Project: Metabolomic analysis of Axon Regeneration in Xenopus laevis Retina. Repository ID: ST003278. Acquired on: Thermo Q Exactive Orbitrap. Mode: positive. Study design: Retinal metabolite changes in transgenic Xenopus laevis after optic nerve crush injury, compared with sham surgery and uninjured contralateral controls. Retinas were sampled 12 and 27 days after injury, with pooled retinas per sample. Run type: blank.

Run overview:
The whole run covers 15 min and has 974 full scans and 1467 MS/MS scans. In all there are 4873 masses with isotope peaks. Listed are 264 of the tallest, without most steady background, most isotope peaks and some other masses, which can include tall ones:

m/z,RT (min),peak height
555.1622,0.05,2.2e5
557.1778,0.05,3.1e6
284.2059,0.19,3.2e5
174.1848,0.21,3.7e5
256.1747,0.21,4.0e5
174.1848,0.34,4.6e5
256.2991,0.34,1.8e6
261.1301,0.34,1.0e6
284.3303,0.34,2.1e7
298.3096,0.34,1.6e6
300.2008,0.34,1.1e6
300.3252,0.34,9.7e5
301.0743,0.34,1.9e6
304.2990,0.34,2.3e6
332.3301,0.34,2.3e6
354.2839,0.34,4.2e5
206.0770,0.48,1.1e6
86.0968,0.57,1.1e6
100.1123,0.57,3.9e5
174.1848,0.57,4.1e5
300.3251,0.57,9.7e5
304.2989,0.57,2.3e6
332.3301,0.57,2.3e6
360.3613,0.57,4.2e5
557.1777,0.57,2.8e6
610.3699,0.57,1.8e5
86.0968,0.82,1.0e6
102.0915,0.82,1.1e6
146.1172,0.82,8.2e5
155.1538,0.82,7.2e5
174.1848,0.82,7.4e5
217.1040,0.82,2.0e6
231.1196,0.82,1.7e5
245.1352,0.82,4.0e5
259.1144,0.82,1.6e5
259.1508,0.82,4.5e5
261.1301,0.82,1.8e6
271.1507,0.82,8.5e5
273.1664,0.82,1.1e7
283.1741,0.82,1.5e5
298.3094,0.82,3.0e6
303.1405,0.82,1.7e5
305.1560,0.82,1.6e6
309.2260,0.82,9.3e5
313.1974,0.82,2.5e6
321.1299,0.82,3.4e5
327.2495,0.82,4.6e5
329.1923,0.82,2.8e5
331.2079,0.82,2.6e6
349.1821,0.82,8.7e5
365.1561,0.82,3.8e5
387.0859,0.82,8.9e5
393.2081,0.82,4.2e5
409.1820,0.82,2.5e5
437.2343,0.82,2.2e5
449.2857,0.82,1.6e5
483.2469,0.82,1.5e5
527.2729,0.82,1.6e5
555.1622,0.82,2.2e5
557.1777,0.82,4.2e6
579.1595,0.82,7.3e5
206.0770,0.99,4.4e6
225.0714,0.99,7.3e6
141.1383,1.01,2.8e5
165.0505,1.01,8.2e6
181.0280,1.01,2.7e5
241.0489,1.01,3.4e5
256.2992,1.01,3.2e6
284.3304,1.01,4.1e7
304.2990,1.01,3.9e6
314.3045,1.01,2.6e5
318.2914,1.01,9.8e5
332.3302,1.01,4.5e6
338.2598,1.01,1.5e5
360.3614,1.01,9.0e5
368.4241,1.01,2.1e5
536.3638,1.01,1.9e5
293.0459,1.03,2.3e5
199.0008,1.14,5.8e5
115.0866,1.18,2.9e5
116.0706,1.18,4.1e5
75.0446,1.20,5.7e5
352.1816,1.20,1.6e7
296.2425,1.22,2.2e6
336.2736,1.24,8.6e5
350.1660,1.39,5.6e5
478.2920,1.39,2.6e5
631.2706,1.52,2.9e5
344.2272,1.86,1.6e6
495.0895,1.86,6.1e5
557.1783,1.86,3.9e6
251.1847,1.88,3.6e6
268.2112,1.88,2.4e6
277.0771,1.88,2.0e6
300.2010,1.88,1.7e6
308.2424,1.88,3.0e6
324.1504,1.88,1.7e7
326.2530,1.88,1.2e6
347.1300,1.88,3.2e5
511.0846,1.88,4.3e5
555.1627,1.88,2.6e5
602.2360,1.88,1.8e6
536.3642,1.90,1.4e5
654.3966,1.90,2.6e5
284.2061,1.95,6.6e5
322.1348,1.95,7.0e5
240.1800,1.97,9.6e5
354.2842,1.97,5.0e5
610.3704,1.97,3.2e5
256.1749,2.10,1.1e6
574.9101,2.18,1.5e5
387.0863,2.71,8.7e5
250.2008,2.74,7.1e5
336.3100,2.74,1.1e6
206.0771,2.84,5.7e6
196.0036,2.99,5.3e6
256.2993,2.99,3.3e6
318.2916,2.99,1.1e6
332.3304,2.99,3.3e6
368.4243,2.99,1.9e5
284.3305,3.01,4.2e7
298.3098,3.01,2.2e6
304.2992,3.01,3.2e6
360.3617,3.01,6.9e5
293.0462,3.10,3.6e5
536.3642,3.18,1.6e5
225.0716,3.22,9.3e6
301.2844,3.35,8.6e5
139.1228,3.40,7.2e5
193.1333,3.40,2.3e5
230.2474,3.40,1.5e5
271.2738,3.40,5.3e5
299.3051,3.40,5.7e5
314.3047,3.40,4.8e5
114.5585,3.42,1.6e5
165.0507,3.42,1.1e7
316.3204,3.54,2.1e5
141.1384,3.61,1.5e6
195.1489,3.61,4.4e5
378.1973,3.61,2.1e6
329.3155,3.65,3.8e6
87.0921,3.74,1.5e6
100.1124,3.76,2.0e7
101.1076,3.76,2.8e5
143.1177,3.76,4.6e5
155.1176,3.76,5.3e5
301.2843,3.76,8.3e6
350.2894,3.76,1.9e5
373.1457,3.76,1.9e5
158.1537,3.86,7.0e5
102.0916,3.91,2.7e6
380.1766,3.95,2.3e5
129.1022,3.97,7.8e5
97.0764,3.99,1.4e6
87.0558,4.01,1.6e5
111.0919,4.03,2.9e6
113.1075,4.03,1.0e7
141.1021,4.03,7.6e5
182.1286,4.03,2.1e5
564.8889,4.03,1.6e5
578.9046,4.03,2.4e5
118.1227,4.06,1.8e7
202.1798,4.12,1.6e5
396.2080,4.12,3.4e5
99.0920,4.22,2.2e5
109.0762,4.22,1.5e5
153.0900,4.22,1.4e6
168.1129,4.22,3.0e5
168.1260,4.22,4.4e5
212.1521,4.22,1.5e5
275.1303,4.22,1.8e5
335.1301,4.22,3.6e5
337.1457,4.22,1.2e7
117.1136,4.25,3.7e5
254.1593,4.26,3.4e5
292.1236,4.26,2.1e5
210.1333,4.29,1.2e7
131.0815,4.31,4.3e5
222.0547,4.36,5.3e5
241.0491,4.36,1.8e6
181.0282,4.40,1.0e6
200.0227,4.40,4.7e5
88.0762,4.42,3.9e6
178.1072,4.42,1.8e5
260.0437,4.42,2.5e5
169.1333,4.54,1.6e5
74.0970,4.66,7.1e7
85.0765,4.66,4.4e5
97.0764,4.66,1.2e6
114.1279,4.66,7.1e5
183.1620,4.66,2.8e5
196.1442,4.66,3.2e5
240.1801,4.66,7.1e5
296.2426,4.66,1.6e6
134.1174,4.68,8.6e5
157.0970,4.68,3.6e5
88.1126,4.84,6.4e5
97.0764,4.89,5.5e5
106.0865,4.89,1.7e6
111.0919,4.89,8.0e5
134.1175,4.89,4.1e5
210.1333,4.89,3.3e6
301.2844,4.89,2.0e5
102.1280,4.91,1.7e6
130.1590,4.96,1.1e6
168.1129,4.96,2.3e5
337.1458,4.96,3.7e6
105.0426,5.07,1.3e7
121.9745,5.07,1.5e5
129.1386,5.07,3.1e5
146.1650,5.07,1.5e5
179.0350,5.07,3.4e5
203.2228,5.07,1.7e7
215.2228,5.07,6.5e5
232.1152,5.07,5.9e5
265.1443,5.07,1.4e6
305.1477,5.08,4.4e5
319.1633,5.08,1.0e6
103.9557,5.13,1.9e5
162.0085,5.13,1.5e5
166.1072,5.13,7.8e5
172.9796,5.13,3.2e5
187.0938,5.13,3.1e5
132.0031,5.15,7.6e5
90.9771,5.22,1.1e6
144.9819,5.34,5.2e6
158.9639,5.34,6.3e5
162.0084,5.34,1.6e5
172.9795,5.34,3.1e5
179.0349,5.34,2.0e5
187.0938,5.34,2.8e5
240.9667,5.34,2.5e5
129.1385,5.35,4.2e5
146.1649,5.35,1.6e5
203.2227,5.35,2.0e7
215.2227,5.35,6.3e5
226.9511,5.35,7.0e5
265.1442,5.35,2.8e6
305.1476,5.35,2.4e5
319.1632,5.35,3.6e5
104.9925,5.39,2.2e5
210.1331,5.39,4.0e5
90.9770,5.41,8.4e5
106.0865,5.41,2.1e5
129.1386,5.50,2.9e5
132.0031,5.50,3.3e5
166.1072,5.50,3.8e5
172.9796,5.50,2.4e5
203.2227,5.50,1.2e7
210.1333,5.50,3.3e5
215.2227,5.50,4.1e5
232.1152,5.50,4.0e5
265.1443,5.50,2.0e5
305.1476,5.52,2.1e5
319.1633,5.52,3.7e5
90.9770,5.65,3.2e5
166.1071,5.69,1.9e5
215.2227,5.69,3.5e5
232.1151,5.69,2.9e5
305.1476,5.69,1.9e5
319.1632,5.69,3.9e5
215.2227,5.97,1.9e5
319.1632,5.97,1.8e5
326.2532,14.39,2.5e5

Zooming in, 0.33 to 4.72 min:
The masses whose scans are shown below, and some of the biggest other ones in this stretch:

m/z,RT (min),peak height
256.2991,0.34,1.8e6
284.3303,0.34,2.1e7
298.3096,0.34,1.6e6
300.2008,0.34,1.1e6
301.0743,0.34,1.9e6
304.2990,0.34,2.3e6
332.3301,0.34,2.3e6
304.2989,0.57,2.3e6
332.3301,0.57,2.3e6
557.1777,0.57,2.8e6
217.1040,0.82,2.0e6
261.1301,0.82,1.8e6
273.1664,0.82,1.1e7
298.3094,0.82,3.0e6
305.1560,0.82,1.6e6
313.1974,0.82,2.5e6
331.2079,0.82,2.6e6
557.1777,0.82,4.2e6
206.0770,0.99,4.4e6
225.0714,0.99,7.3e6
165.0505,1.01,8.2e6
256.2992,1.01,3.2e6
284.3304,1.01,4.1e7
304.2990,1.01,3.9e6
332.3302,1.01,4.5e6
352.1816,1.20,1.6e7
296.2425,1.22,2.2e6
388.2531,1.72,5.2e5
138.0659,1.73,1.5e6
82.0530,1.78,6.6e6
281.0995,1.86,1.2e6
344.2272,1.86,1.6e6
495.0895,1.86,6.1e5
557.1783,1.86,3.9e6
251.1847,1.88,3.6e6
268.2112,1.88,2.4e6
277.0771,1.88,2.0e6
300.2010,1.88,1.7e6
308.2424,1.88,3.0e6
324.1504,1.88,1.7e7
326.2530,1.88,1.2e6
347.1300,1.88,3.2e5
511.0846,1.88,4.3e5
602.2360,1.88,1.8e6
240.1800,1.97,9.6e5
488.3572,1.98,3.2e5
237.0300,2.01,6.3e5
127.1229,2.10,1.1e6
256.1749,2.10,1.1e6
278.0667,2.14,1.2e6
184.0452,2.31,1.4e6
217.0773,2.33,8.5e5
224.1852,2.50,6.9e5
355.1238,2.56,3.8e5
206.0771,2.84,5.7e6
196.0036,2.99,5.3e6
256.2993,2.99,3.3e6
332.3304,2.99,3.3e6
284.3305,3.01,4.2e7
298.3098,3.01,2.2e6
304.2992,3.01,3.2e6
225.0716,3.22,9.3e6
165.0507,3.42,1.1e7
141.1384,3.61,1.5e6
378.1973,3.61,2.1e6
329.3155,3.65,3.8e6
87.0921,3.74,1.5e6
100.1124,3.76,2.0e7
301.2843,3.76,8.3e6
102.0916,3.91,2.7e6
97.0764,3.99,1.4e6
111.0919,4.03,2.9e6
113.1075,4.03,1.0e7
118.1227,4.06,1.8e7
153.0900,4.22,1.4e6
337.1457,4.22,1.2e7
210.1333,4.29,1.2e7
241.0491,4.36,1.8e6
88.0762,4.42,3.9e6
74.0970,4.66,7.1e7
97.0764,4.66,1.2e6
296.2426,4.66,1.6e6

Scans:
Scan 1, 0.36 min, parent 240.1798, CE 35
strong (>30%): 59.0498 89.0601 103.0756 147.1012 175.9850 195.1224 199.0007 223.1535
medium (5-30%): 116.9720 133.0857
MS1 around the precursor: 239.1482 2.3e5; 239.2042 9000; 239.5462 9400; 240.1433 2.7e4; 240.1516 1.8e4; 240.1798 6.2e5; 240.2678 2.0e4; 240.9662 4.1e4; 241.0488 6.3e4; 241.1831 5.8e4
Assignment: C10H26NO5+; most likely C10H22O5 as [M+NH4]+. No structure assigned.
Possible structures for C10H22O5 [M+NH4]+ (probability):
- 29% Tetraglyme, COCCOCCOCCOCCOC
- 4% 3,6,9,12-Tetraoxatetradecan-1-ol, CCOCCOCCOCCOCCO
- 67% none of these
Assigned peaks:
- 59.0498 C3H7O+
- 89.0601 C4H9O2+
- 103.0756 C5H11O2+
- 147.1012 C7H15O3+
- 195.1224 C8H19O5+ loss of C2H7N
- 223.1535 C10H23O5+ loss of NH3

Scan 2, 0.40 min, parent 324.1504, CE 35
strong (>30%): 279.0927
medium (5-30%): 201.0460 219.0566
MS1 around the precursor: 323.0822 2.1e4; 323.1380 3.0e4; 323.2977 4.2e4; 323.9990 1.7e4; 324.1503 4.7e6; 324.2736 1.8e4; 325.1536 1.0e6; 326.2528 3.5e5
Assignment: Ion formula probably C20H23NOP+.
Assigned peaks:
- 201.0460 C12H10OP+ loss of C8H13N
- 279.0927 C18H16OP+ loss of C2H7N

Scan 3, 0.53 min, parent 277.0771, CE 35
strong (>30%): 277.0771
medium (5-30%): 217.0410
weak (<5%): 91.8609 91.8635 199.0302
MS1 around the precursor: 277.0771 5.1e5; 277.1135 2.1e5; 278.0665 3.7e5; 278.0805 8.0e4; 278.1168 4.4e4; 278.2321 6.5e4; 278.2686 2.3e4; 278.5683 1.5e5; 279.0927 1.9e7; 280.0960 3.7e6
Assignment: Ion formula probably C18H14OP+. Another ion of the same compound would help confirm this.

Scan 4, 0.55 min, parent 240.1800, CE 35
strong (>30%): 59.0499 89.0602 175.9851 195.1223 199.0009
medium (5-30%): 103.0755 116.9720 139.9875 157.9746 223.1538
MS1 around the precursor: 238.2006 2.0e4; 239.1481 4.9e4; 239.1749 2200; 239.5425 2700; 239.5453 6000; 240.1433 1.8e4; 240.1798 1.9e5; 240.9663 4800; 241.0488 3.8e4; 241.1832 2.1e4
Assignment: C10H26NO5+; most likely C10H22O5 as [M+NH4]+. No structure assigned. Some main peaks are unassigned, so the spectrum may be mixed.

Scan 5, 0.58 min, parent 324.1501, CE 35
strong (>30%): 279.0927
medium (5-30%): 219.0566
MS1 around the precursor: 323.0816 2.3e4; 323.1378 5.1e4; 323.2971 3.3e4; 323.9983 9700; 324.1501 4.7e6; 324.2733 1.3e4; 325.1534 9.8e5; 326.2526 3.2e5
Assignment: Ion formula probably C20H23NOP+.
Assigned peaks:
- 279.0927 C18H16OP+ loss of C2H7N

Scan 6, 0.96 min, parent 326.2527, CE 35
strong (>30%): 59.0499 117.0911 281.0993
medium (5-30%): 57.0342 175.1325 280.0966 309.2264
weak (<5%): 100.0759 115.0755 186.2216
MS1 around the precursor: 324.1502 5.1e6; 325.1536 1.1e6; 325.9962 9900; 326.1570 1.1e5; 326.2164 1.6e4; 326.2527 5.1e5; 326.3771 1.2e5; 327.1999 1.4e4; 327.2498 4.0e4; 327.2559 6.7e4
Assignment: Likely PPG (5), CC(O)COC(C)COC(C)COC(C)COC(C)CO or a close isomer (C15H32O6, [M+NH4]+).
Possible structures for C15H32O6 [M+NH4]+ (probability):
- 34% PPG (5), CC(O)COC(C)COC(C)COC(C)COC(C)CO
- 9% OCCCOCCCOCCCOCCCOCCCO
- 3% CC(O)COCC(C)OC(C)COCC(C)OC(C)CO
- 54% none of these
Assigned peaks:
- 57.0342 C3H5O+
- 59.0499 C3H7O+
- 117.0911 C6H13O2+
- 175.1325 C9H19O3+
- 186.2216 C12H28N+ loss of C3H8O6
- 309.2264 C15H33O6+ loss of NH3

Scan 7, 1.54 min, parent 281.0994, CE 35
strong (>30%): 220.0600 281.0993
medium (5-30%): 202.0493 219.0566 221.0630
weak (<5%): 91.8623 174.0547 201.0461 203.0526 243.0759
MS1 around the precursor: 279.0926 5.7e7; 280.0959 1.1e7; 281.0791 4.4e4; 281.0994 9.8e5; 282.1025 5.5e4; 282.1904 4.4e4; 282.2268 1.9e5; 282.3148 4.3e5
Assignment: Ion formula probably C18H17OS+. Another ion of the same compound would help confirm this.

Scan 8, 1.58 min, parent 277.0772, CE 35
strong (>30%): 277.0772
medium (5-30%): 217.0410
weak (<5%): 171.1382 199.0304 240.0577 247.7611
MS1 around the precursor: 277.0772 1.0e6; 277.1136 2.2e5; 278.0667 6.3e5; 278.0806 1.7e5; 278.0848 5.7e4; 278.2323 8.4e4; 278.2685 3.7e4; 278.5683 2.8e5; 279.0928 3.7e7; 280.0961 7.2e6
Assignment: Ion formula probably C18H14OP+. Another ion of the same compound would help confirm this.

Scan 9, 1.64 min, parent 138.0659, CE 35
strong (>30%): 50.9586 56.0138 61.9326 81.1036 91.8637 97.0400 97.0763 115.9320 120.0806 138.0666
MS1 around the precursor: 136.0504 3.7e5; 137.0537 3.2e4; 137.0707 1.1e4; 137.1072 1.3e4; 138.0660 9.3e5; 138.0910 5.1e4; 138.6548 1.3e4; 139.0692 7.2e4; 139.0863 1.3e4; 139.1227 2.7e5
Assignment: Ion formula probably C6H8N3O+. The call may need more than this one scan.

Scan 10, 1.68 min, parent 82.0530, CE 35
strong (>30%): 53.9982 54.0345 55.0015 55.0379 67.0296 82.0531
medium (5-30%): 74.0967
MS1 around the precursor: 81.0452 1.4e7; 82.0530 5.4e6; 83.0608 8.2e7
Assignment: Small ions: 67.0296 C3H3N2+, 54.0345 C3H4N+.

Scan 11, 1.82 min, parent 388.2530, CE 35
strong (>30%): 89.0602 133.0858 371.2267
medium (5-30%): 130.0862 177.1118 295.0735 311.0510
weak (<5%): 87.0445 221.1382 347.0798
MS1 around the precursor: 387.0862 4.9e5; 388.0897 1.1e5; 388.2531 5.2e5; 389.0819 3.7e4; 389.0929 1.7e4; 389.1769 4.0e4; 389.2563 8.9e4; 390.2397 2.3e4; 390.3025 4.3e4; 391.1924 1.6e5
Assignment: [M+NH4]+ of C16H34O9, probably Octaethylene glycol, OCCOCCOCCOCCOCCOCCOCCOCCO.
Possible structures for C16H34O9 [M+NH4]+ (probability):
- 90% Octaethylene glycol, OCCOCCOCCOCCOCCOCCOCCOCCO
- 10% none of these
Assigned peaks:
- 87.0445 C4H7O2+
- 89.0602 C4H9O2+
- 133.0858 C6H13O3+
- 177.1118 C8H17O4+
- 371.2267 C16H35O9+ loss of NH3

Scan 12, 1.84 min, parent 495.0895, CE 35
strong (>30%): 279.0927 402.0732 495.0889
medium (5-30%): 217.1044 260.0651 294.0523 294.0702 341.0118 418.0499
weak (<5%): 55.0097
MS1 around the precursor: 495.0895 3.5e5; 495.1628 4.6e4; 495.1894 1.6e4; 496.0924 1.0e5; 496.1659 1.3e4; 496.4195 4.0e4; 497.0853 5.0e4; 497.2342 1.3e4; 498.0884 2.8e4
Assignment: Ion formula probably C30H23OS3+.

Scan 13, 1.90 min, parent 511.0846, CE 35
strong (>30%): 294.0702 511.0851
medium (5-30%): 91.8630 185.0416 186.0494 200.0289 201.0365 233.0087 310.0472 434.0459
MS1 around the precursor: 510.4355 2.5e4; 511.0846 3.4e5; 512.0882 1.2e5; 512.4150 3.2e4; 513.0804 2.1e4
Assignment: Tentative formulas, best first: C23H20NaO12+, score 0.12.

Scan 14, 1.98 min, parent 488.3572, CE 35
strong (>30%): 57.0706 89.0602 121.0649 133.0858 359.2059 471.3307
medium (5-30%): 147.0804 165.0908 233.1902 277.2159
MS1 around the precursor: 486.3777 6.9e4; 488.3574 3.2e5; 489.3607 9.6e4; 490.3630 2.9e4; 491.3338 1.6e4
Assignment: [M+NH4]+ of C26H46O7, probably CC(C)(C)CC(C)(C)c1ccc(OCCOCCOCCOCCOCCOCCO)cc1.
Possible structures for C26H46O7 [M+NH4]+ (probability):
- 77% CC(C)(C)CC(C)(C)c1ccc(OCCOCCOCCOCCOCCOCCO)cc1
- 23% none of these
Assigned peaks:
- 57.0706 C4H9+
- 121.0649 C8H9O+
- 147.0804 C10H11O+
- 165.0908 C10H13O2+
- 233.1902 C16H25O+
- 359.2059 C18H31O7+ loss of C8H19N
- 471.3307 C26H47O7+ loss of NH3

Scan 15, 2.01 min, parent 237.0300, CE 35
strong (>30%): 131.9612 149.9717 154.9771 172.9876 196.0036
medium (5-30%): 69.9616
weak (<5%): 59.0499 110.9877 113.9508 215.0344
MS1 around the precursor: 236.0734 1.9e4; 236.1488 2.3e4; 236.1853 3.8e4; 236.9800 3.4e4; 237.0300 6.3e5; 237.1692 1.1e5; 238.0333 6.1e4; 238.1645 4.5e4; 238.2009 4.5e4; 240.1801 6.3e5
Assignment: Reads as inorganic or metal-containing ion.

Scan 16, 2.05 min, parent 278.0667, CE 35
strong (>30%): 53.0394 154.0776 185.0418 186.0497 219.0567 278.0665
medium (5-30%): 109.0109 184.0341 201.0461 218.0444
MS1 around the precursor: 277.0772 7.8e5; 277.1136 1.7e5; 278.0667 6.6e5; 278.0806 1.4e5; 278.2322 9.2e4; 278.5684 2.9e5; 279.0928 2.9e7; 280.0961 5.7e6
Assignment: Small ions: 53.0394 C4H5+. The spectrum may be mixed.

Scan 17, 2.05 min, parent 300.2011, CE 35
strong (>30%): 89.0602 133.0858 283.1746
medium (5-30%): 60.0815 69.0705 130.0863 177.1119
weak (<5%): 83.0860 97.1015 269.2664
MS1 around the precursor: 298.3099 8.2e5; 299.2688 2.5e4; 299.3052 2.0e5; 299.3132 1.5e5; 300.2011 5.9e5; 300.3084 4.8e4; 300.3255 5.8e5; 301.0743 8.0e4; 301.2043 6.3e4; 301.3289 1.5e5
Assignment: The ion is C12H30NO7+.
Assigned peaks:
- 69.0705 C5H9+
- 83.0860 C6H11+
- 89.0602 C4H9O2+
- 97.1015 C7H13+
- 133.0858 C6H13O3+
- 283.1746 C12H27O7+ loss of NH3

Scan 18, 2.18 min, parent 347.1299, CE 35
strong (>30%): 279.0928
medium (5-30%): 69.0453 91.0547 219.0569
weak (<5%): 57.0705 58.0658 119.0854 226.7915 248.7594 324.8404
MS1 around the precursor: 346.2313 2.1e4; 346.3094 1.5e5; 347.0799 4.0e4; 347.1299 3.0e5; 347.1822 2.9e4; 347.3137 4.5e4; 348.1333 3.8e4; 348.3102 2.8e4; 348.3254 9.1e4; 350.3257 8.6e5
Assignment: Small ions: 91.0547 C7H7+, 69.0453 C3H5N2+.

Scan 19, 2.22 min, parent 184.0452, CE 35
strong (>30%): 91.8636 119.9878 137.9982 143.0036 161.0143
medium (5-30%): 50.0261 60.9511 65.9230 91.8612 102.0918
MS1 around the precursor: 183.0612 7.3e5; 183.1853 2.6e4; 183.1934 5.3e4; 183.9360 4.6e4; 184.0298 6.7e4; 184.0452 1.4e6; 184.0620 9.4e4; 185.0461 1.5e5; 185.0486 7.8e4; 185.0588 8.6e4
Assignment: Not annotated.

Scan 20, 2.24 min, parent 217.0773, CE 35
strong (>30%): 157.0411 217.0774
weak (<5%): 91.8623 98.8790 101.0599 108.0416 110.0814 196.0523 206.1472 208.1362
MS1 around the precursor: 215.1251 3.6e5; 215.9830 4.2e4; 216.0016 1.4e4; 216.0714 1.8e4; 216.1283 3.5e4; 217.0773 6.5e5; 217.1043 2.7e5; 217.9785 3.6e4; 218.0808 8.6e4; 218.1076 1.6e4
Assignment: Ion formula probably C13H14OP+. A better scan would help confirm this.

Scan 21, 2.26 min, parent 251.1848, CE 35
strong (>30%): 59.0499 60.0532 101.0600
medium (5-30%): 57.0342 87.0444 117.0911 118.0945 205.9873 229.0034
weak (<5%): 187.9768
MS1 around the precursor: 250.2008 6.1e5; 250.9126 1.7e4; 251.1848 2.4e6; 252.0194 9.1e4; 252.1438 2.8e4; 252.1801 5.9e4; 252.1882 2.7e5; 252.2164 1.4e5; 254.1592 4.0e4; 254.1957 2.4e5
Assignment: Ion formula probably C12H27O5+. Another ion of the same compound would help confirm this.
Assigned peaks:
- 57.0342 C3H5O+
- 59.0499 C3H7O+ loss of C9H20O4
- 87.0444 C4H7O2+
- 101.0600 C5H9O2+
- 117.0911 C6H13O2+ loss of C6H14O3

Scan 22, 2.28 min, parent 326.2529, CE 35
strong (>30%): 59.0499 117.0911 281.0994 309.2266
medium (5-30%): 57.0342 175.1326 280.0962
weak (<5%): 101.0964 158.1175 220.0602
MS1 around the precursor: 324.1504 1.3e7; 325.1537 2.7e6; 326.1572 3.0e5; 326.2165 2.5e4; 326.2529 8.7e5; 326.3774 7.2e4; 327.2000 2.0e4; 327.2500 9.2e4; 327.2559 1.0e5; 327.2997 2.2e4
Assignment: Likely PPG (5), CC(O)COC(C)COC(C)COC(C)COC(C)CO or a close isomer (C15H32O6, [M+NH4]+). Class: Organooxygen compounds.
Possible structures for C15H32O6 [M+NH4]+ (probability):
- 33% PPG (5), CC(O)COC(C)COC(C)COC(C)COC(C)CO
- 9% OCCCOCCCOCCCOCCCOCCCO
- 3% CC(O)COCC(C)OC(C)COCC(C)OC(C)CO
- 55% none of these
Assigned peaks:
- 57.0342 C3H5O+
- 59.0499 C3H7O+
- 117.0911 C6H13O2+
- 175.1326 C9H19O3+
- 309.2266 C15H33O6+ loss of NH3

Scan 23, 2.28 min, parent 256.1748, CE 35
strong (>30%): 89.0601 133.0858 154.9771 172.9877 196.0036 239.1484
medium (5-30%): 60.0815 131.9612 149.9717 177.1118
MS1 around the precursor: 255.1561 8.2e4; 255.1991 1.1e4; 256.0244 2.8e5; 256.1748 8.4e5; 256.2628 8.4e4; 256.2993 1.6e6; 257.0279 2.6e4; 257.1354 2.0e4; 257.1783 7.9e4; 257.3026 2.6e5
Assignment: The ion is C10H26NO6+.
Assigned peaks:
- 89.0601 C4H9O2+
- 133.0858 C6H13O3+
- 177.1118 C8H17O4+
- 239.1484 C10H23O6+ loss of NH3

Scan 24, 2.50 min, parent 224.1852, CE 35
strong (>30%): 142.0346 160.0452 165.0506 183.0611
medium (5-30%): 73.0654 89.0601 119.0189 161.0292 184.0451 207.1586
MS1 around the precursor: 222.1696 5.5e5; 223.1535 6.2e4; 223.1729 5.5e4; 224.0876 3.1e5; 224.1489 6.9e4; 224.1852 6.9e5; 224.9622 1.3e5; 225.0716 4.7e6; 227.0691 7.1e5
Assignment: Ion formula probably C10H26NO4+. The call may need more than this one scan. Some main peaks are unassigned, so the spectrum may be mixed.

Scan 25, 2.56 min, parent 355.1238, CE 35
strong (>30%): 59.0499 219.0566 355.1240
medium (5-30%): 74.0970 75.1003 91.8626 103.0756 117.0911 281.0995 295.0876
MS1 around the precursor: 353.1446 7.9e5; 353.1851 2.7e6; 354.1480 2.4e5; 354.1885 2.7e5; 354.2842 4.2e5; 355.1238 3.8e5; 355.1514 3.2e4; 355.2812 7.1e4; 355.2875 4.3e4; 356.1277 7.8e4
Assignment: Small ions: 74.0970 C4H12N+, 59.0499 C3H7O+.

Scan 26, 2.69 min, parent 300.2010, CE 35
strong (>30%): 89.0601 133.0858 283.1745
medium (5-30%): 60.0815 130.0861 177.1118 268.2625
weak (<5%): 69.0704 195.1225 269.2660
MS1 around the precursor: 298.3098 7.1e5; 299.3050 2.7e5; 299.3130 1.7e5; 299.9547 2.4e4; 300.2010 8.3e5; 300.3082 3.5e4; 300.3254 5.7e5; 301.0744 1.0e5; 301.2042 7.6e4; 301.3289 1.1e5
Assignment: Best structure, with high confidence: Hexaethylene glycol, OCCOCCOCCOCCOCCOCCO (C12H26O7, [M+NH4]+).
Possible structures for C12H26O7 [M+NH4]+ (probability):
- 92% Hexaethylene glycol, OCCOCCOCCOCCOCCOCCO
- 8% none of these
Assigned peaks:
- 69.0704 C5H9+
- 89.0601 C4H9O2+
- 133.0858 C6H13O3+
- 283.1745 C12H27O7+ loss of NH3

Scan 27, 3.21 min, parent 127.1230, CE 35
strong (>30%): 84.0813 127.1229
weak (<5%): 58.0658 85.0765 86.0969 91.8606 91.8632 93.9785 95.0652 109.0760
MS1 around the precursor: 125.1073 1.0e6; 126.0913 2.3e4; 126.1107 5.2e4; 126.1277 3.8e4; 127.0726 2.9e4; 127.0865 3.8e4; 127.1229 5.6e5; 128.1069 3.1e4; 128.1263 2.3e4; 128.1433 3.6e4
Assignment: C7H15N2+; most likely C7H14N2 as [M+H]+. No structure assigned.
Assigned peaks:
- 58.0658 C3H8N+ loss of C4H7N
- 84.0813 C5H10N+ loss of C2H5N
- 86.0969 C5H12N+ loss of C2H3N
- 127.1229 C7H15N2+ (precursor)

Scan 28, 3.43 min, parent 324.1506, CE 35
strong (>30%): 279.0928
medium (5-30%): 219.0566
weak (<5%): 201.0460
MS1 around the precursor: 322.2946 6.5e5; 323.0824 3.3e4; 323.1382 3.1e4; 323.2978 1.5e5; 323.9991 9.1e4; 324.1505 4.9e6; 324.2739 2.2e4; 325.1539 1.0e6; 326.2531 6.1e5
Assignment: Ion formula probably C20H23NOP+.
Assigned peaks:
- 279.0928 C18H16OP+ loss of C2H7N

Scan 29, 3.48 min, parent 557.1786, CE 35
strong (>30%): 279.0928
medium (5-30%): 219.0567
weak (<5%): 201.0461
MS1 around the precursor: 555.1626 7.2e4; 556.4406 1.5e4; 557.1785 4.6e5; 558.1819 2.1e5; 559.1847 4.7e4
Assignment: The ion is C36H31O2P2+.

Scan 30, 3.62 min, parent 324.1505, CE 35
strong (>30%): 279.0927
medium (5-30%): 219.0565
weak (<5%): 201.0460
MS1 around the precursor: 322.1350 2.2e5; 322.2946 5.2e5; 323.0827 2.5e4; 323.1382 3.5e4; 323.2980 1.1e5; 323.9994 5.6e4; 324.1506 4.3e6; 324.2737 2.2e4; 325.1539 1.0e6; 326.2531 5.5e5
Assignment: Ion formula probably C20H23NOP+.
Assigned peaks:
- 279.0927 C18H16OP+ loss of C2H7N

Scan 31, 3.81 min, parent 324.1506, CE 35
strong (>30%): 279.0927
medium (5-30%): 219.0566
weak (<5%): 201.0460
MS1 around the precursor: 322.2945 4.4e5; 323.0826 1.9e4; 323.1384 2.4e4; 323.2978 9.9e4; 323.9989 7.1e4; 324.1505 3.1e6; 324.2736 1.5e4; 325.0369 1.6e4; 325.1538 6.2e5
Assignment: Ion formula probably C20H23NOP+.
Assigned peaks:
- 201.0460 C12H10OP+ loss of C8H13N
- 279.0927 C18H16OP+ loss of C2H7N

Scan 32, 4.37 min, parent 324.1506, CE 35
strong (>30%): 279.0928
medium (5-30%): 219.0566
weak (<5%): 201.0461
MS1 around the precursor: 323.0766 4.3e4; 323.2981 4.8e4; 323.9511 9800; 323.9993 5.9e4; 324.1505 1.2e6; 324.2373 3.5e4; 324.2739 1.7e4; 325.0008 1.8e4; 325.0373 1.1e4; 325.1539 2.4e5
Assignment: Ion formula probably C20H23NOP+.
Assigned peaks:
- 279.0928 C18H16OP+ loss of C2H7N

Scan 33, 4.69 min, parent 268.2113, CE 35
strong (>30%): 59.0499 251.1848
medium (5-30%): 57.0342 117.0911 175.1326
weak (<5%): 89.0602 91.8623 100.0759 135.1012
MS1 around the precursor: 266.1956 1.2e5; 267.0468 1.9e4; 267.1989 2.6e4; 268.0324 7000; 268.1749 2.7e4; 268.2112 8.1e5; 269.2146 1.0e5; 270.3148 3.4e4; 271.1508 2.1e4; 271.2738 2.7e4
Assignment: C12H30NO5+; most likely C12H26O5 as [M+NH4]+. No structure assigned. Class: Organooxygen compounds.
Possible structures for C12H26O5 [M+NH4]+ (probability):
- 48% 3-[3-[3-(3-hydroxypropoxy)propoxy]propoxy]propan-1-ol, OCCCOCCCOCCCOCCCO
- 23% Tetrapropylene glycol, CC(O)COC(C)COC(C)COC(C)CO
- 29% none of these
Assigned peaks:
- 57.0342 C3H5O+
- 59.0499 C3H7O+
- 89.0602 C4H9O2+
- 117.0911 C6H13O2+
- 175.1326 C9H19O3+
- 251.1848 C12H27O5+ loss of NH3

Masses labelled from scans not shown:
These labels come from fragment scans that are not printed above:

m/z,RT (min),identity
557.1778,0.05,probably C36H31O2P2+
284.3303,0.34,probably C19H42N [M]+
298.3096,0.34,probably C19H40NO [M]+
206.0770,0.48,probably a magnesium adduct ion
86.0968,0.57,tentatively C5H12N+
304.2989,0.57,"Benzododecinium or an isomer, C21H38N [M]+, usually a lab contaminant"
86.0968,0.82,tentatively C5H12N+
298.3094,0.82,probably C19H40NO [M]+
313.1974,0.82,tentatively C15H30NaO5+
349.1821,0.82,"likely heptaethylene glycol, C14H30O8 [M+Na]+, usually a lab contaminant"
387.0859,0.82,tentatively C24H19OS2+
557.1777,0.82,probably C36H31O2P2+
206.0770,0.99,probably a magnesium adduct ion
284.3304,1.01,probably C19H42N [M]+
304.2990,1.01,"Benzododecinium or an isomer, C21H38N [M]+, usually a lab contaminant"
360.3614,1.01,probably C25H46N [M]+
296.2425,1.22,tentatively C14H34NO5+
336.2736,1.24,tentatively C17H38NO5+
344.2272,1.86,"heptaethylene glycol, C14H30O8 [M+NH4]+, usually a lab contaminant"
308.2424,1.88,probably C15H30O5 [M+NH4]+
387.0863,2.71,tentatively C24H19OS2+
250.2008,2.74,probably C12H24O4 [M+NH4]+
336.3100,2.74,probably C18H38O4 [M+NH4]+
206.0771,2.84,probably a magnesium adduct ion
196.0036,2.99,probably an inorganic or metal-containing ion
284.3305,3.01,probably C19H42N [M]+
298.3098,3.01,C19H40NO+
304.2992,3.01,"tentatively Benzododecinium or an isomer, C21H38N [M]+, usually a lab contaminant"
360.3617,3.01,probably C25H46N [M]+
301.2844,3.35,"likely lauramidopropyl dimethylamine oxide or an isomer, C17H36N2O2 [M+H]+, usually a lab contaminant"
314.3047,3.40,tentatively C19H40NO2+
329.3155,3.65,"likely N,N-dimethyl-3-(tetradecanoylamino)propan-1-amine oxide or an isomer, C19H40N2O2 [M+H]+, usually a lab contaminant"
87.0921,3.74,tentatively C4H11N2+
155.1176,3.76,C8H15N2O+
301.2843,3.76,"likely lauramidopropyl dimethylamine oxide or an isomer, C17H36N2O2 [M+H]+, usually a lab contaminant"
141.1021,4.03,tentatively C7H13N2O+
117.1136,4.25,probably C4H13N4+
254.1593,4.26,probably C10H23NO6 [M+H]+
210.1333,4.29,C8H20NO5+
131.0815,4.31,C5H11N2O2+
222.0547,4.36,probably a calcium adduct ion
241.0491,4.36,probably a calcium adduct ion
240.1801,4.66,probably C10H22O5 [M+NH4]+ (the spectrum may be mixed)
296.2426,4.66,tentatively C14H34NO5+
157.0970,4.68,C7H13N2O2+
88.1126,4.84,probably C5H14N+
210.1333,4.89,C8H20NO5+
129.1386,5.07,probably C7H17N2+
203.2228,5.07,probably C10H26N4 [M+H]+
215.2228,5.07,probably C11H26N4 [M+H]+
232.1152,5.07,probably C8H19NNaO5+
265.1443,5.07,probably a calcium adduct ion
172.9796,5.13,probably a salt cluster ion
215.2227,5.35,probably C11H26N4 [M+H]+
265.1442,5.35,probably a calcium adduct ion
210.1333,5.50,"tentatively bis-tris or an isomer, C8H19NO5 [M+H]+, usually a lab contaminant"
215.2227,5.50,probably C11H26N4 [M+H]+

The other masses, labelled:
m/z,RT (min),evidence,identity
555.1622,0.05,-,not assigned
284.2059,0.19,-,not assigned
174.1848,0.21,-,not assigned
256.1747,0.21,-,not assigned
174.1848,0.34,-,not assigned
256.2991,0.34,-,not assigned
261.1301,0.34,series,"likely an ethoxylated polymer, one of a series 44.026 Da apart in neutral mass"
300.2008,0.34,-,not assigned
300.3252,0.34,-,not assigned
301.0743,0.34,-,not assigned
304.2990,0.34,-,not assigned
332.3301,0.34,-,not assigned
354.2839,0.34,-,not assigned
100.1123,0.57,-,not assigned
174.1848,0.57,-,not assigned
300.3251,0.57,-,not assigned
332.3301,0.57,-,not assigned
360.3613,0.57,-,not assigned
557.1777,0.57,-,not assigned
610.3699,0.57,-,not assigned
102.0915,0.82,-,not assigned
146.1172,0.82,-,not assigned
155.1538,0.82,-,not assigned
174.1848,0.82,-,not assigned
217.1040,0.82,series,"likely an ethoxylated polymer, one of a series 44.026 Da apart in neutral mass"
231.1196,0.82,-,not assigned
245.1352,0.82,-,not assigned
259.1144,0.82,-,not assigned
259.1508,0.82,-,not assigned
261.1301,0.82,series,"likely an ethoxylated polymer, one of a series 44.026 Da apart in neutral mass"
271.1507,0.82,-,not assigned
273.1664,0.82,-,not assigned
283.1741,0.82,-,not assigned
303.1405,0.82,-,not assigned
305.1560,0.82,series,"likely an ethoxylated polymer, one of a series 44.026 Da apart in neutral mass"
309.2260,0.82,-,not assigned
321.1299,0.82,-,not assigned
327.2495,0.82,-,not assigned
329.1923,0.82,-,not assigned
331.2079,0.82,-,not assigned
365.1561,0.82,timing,"probably [M+K]+ of the molecule that gives 349.1821 (likely heptaethylene glycol), usually a lab contaminant"
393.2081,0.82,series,"likely an ethoxylated polymer, one of a series 44.026 Da apart in neutral mass"
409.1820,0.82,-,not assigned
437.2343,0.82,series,"likely an ethoxylated polymer, one of a series 44.026 Da apart in neutral mass"
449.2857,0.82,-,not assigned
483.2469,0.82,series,"likely an ethoxylated polymer, one of a series 44.026 Da apart in neutral mass"
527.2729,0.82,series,"likely an ethoxylated polymer, one of a series 44.026 Da apart in neutral mass"
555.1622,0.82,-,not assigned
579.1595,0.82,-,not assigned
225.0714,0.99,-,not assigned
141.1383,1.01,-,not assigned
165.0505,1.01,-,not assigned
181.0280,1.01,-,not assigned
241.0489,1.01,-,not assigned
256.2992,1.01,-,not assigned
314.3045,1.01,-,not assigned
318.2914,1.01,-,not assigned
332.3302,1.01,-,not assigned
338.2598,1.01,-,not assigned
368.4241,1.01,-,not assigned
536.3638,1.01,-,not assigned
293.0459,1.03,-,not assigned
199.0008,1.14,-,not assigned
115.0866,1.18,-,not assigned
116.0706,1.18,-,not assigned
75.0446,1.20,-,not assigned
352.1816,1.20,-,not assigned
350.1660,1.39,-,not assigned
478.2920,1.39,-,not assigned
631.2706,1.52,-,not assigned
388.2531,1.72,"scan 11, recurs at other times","likely Octaethylene glycol, C16H34O9 [M+NH4]+, usually a lab contaminant (perhaps background, or a peak's tail)"
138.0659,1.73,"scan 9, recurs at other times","tentatively C6H8N3O+ (perhaps background, or a peak's tail)"
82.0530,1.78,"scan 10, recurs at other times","not assigned (perhaps background, or a peak's tail)"
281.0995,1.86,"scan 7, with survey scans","probably an isotope peak of 279.0927, and not the ion that its scan alone suggests"
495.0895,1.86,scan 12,tentatively C30H23OS3+
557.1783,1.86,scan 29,probably C36H31O2P2+
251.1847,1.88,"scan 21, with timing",probably [M+H]+ of the molecule that gives 268.2112 (C12H26O5)
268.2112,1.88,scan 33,probably C12H26O5 [M+NH4]+
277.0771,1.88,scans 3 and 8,tentatively C18H14OP+
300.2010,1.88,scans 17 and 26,"Hexaethylene glycol, C12H26O7 [M+NH4]+, usually a lab contaminant"
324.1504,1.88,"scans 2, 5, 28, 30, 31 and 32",tentatively C20H23NOP+
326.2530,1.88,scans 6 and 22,"likely PPG (5) or an isomer, C15H32O6 [M+NH4]+, usually a lab contaminant"
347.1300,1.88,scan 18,not assigned
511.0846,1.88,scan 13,not assigned
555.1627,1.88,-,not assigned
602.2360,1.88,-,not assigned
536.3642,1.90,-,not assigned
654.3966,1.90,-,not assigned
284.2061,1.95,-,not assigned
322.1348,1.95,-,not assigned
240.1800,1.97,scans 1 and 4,probably C10H22O5 [M+NH4]+
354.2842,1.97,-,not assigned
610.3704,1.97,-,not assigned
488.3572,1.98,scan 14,"likely CC(C)(C)CC(C)(C)c1ccc(OCCOCCOCCOCCOCCOCCO)cc1, C26H46O7 [M+NH4]+, usually a lab contaminant"
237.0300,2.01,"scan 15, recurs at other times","probably an inorganic or metal-containing ion (perhaps background, or a peak's tail)"
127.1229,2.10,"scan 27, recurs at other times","probably C7H14N2 [M+H]+ (perhaps background, or a peak's tail)"
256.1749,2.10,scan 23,C10H26NO6+
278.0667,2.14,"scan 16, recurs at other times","not assigned (perhaps background, or a peak's tail)"
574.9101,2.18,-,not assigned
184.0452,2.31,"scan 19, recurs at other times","not assigned (perhaps background, or a peak's tail)"
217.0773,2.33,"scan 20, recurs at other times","tentatively C13H14OP+ (perhaps background, or a peak's tail)"
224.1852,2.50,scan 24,tentatively C10H26NO4+ (the spectrum may be mixed)
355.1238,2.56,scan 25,not assigned
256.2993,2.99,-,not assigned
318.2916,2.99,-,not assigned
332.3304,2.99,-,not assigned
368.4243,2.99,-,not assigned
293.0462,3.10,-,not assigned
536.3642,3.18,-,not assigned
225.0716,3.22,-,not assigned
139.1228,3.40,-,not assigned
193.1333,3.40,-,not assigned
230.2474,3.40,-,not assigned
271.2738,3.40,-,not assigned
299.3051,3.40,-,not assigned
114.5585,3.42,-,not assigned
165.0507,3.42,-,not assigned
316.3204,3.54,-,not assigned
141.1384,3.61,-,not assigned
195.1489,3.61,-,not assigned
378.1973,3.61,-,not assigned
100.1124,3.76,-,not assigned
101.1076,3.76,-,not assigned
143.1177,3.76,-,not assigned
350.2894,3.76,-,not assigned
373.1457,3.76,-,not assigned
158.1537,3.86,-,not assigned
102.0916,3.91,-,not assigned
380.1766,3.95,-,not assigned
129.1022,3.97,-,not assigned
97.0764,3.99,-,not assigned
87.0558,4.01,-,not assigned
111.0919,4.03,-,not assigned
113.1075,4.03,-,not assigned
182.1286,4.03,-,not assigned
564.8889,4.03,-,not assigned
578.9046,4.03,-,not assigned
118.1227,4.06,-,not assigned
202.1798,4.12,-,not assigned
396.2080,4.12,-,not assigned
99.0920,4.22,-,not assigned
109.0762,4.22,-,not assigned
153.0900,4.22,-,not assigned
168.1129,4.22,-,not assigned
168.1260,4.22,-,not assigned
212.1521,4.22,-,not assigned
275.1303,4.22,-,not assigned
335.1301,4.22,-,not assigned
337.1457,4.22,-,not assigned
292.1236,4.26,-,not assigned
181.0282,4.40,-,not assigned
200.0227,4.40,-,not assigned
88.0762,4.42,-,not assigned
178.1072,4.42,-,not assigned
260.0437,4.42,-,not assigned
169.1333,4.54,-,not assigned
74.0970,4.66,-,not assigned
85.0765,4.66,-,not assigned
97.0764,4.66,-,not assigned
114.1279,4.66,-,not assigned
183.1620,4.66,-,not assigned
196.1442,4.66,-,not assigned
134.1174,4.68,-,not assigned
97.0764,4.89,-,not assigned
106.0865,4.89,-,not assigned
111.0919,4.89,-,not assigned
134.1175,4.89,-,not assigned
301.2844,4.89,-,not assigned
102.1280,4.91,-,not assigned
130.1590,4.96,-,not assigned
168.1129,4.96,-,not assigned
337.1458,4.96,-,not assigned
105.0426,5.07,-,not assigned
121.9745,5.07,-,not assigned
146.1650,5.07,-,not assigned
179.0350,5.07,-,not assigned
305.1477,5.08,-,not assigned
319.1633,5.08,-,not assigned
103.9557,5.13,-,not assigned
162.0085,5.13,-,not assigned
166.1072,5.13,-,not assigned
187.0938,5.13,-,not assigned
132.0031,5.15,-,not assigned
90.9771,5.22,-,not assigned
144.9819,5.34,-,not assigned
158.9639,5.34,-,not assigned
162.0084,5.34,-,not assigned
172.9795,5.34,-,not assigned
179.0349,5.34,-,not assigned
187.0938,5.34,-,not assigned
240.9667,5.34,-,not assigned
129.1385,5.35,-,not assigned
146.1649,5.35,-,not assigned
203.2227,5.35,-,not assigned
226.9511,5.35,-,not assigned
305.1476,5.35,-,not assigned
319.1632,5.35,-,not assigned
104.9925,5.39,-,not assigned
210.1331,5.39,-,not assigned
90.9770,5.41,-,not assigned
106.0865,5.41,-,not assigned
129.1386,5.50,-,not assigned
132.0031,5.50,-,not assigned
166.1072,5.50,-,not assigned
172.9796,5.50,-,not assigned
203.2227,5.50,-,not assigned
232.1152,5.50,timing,"probably [M+Na]+ of the molecule that gives 210.1333 (tentatively bis-tris or an isomer), usually a lab contaminant"
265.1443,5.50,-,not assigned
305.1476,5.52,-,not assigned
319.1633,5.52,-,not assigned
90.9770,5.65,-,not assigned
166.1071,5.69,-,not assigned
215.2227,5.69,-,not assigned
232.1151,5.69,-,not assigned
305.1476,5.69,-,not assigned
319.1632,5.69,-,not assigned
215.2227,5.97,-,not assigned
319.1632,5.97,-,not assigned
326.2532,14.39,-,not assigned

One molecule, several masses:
- At 0.82 min, 2 masses probably come from one molecule, likely heptaethylene glycol (C14H30O8), usually a lab contaminant: 349.1821 [M+Na]+ and 365.1561 [M+K]+.
- At 1.88 min, 2 masses probably come from one molecule, C12H26O5: 268.2112 [M+NH4]+ and 251.1847 [M+H]+.
- At 5.50 min, 2 masses probably come from one molecule, tentatively bis-tris or an isomer (C8H19NO5), usually a lab contaminant: 210.1333 [M+H]+ and 232.1152 [M+Na]+.